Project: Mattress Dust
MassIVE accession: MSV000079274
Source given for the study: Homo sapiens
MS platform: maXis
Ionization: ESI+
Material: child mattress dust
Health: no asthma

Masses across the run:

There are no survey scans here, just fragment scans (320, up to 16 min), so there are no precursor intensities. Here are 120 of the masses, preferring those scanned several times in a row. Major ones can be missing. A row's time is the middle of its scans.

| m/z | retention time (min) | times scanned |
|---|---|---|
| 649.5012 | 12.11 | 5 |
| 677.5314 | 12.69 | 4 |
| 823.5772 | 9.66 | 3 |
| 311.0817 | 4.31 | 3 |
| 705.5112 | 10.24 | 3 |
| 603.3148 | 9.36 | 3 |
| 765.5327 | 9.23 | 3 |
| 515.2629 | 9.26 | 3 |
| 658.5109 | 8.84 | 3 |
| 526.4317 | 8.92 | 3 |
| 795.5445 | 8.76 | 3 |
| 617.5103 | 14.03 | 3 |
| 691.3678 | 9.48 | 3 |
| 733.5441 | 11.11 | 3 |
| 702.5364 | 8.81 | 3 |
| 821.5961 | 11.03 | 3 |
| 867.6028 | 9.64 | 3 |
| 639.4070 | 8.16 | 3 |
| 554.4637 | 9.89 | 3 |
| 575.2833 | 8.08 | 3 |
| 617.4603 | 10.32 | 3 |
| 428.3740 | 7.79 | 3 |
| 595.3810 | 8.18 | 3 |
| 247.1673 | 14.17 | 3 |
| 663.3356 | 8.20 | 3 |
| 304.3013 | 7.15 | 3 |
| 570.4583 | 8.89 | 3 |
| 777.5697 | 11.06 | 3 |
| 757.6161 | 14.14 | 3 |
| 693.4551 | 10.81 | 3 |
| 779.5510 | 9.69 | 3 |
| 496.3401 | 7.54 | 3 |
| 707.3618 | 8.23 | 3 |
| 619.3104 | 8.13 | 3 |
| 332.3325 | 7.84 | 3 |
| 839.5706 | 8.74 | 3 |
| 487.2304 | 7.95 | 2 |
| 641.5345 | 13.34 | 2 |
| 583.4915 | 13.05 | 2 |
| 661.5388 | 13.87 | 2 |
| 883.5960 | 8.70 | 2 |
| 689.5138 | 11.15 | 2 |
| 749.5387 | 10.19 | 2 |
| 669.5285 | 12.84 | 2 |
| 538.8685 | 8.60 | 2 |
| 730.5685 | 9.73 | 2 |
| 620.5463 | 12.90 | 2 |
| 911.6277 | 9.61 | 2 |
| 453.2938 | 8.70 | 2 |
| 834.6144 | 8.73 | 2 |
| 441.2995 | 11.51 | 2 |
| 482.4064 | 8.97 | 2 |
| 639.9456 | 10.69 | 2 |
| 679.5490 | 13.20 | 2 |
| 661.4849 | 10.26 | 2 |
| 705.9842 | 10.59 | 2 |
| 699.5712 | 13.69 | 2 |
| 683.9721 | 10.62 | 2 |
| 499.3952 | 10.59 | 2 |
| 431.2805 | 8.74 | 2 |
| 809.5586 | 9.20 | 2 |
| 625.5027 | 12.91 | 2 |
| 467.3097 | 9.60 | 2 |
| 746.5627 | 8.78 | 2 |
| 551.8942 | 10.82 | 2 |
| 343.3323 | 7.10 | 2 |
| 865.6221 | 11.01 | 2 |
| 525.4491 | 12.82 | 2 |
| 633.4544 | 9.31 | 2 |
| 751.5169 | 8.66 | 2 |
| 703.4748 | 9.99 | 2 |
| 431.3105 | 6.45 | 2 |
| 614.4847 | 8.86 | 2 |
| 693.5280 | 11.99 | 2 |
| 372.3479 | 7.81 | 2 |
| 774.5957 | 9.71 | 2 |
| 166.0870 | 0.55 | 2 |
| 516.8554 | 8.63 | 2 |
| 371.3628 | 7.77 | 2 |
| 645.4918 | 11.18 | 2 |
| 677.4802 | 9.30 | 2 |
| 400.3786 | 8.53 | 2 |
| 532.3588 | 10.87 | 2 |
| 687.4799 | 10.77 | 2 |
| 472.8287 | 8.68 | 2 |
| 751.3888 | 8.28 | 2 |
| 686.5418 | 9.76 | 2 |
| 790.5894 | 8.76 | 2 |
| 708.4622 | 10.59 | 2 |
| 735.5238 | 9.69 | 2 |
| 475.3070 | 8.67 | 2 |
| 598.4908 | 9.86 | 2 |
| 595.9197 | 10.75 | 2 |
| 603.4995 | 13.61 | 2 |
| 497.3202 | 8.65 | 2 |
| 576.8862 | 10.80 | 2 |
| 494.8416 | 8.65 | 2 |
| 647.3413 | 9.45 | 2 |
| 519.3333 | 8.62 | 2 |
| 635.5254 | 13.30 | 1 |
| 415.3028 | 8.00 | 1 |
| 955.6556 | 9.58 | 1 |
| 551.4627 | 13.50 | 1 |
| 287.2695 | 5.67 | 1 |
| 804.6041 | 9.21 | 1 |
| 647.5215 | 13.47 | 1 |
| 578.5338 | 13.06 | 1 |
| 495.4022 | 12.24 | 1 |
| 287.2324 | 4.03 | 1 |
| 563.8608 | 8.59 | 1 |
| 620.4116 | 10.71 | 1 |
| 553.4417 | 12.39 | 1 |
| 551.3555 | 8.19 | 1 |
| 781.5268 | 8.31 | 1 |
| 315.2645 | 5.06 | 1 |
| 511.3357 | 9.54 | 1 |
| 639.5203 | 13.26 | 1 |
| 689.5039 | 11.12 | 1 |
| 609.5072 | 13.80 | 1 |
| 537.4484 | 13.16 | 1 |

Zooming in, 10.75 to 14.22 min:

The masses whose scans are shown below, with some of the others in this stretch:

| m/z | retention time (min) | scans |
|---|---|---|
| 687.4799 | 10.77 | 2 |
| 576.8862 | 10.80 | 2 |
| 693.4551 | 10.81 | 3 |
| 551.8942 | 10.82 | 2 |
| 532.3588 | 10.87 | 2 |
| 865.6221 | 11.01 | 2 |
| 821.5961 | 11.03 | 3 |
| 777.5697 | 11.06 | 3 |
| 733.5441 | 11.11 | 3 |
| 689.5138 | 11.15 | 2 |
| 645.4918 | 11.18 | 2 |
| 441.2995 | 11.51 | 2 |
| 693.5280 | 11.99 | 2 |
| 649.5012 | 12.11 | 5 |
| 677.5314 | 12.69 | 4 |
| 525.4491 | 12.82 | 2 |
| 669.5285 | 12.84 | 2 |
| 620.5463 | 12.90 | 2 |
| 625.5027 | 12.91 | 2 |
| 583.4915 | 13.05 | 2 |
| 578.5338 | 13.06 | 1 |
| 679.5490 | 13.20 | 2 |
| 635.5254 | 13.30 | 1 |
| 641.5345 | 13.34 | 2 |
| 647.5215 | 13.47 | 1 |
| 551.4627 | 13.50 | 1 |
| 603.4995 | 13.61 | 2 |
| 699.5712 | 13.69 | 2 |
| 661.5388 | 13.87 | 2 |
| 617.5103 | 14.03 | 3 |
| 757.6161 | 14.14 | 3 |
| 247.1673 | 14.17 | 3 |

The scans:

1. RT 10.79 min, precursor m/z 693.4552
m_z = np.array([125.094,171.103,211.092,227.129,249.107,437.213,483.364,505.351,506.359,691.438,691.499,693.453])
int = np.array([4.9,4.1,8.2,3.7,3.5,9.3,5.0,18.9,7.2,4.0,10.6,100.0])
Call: Best ion formula, uncertain: C37H66NaO10+.
Annotated peaks:
- m/z 693.453 precursor
- m/z 437.213 C21H34NaO8+
- m/z 249.107 C12H18NaO4+
- m/z 227.129 C12H19O4+
- m/z 211.092 C9H16NaO4+
- m/z 171.103 C9H15O3+
- m/z 125.094 C6H14NaO+

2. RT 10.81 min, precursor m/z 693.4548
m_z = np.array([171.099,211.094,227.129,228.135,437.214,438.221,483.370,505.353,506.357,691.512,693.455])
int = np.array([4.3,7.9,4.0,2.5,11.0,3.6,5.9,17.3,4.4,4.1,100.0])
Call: Best ion formula, uncertain: C37H66NaO10+.
Annotated peaks:
- m/z 693.455 precursor
- m/z 437.214 C21H34NaO8+
- m/z 227.129 C12H19O4+
- m/z 171.099 C7H16NaO3+

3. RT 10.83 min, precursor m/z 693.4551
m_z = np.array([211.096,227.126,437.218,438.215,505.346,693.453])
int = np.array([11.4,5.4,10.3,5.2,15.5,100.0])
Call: Best ion formula, uncertain: C37H66NaO10+.
Annotated peaks:
- m/z 693.453 precursor
- m/z 437.218 C21H34NaO8+

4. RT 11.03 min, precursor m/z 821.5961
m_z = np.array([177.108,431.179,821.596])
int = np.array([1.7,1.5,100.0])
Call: Ion formula C42H86NaO13+; adduct and structure open. Another ion of the same compound would help confirm this.

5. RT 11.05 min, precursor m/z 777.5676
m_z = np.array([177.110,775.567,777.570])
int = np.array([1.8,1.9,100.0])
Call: Ion formula C40H82NaO12+; adduct and structure open. Another ion of the same compound would help confirm this.

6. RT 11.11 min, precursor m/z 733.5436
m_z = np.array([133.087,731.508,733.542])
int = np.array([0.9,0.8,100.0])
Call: Tentatively CCCCCCCCCCCCCCCCCCOCCOCCOCCOCCOCCOCCOCCOCCOCCOCCO or a related isomer (C38H78O11, [M+Na]+). Another ion of the same compound would help confirm this. Confidence 0.51.

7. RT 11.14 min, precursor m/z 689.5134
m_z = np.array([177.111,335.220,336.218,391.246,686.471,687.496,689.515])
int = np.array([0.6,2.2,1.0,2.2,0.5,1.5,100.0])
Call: Ion formula C36H74NaO10+; adduct and structure open. Another ion of the same compound would help confirm this.

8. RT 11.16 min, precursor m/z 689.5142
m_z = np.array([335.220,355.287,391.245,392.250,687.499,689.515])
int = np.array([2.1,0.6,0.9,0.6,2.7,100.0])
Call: Ion formula C36H74NaO10+; adduct and structure open. Another ion of the same compound would help confirm this.

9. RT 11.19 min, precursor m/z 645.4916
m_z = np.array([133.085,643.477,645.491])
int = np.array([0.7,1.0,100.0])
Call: Ion formula C34H70NaO9+; adduct and structure open. Another ion of the same compound would help confirm this.

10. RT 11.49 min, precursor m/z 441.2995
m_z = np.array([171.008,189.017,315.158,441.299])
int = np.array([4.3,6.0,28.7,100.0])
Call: Tentatively Diisononyl phthalate, CC(C)CCCCCCOC(=O)c1ccccc1C(=O)OCCCCCCC(C)C or a related isomer (C26H42O4, [M+Na]+). Confidence 0.64. Likely class: Benzene and substituted derivatives.
Annotated peaks:
- m/z 441.299 precursor
- m/z 315.158 C17H24NaO4+

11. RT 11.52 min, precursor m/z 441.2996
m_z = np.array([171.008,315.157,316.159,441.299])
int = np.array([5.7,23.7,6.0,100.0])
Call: Tentatively Diisononyl phthalate, CC(C)CCCCCCOC(=O)c1ccccc1C(=O)OCCCCCCC(C)C or a related isomer (C26H42O4, [M+Na]+). Confidence 0.66. Likely class: Benzene and substituted derivatives.
Annotated peaks:
- m/z 441.299 precursor
- m/z 315.157 C17H24NaO4+
Candidates for C26H42O4 [M+Na]+, with the chance of each:
- Diisononyl phthalate, CC(C)CCCCCCOC(=O)c1ccccc1C(=O)OCCCCCCC(C)C (43%)
- Bis(3,5,5-trimethylhexyl) phthalate, CC(CCOC(=O)c1ccccc1C(=O)OCCC(C)CC(C)(C)C)CC(C)(C)C (17%)
- Di(2,6-dimethyl-4-heptyl) phthalate, CC(C)CC(CC(C)C)OC(=O)c1ccccc1C(=O)OC(CC(C)C)CC(C)C (8%)
- bis(2,4-dimethylheptyl) benzene-1,2-dicarboxylate, CCCC(C)CC(C)COC(=O)c1ccccc1C(=O)OCC(C)CC(C)CCC (6%)
- Dinonyl phthalate, CCCCCCCCCOC(=O)c1ccccc1C(=O)OCCCCCCCCC (5%)
- not listed (21%)

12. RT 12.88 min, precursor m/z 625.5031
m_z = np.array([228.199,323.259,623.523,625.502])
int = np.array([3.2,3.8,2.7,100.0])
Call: Best ion formula, uncertain: C37H69O7+.

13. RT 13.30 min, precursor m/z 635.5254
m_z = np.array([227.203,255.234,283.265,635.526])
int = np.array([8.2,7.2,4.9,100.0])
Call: Best ion formula, uncertain: C39H71O6+. Confidence 0.50.
Annotated peaks:
- m/z 635.526 precursor
- m/z 283.265 C18H35O2+
- m/z 255.234 C16H31O2+
- m/z 227.203 C14H27O2+

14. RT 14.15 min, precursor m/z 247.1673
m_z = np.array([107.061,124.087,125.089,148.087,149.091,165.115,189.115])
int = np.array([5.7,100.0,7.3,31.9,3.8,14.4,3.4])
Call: Best ion formula, uncertain: C12H19N6+. Confidence 0.74.
Annotated peaks:
- m/z 165.115 C8H13N4+ (C4H6N2 lost)
- m/z 148.087 C8H10N3+ (C4H9N3 lost)
- m/z 124.087 C6H10N3+
- m/z 107.061 C6H7N2+

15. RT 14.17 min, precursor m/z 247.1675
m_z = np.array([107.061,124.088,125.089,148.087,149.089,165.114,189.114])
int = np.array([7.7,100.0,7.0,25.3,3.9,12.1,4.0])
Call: Best ion formula, uncertain: C12H19N6+. Confidence 0.74.
Annotated peaks:
- m/z 165.114 C8H13N4+ (C4H6N2 lost)
- m/z 148.087 C8H10N3+ (C4H9N3 lost)
- m/z 124.088 C6H10N3+
- m/z 107.061 C6H7N2+

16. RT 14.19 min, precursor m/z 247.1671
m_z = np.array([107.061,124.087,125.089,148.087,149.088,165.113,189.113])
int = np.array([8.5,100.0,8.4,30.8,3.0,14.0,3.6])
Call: Best ion formula, uncertain: C12H19N6+. Confidence 0.74.
Annotated peaks:
- m/z 165.113 C8H13N4+ (C4H6N2 lost)
- m/z 148.087 C8H10N3+ (C4H9N3 lost)
- m/z 124.087 C6H10N3+
- m/z 107.061 C6H7N2+

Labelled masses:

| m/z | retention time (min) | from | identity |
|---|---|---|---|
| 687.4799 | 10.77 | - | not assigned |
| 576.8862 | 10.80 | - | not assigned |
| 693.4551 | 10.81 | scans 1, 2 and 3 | tentatively C37H66NaO10+ |
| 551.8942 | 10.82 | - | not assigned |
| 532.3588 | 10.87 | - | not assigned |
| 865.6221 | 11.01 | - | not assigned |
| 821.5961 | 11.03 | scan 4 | probably C42H86NaO13+ |
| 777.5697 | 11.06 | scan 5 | probably C40H82NaO12+ |
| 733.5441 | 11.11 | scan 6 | tentatively CCCCCCCCCCCCCCCCCCOCCOCCOCCOCCOCCOCCOCCOCCOCCOCCO or an isomer, C38H78O11 [M+Na]+, usually a lab contaminant |
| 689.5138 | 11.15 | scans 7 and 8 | probably C36H74NaO10+ |
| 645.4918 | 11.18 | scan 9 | probably C34H70NaO9+ |
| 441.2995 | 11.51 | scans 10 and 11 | tentatively Diisononyl phthalate or an isomer, C26H42O4 [M+Na]+, usually a lab contaminant |
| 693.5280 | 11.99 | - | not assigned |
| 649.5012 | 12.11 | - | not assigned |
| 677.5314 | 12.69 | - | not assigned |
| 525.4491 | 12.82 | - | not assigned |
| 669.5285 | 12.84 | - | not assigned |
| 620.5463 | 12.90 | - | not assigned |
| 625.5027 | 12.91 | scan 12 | tentatively C37H69O7+ |
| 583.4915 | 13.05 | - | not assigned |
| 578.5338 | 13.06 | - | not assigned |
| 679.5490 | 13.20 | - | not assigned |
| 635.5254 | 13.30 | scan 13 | tentatively C39H71O6+ |
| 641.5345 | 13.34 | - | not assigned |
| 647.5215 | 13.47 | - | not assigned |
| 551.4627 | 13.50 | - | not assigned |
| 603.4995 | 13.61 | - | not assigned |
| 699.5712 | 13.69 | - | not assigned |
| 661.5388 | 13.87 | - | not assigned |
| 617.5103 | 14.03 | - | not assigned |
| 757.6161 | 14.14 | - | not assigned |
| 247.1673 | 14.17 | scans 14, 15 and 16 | tentatively C12H19N6+ |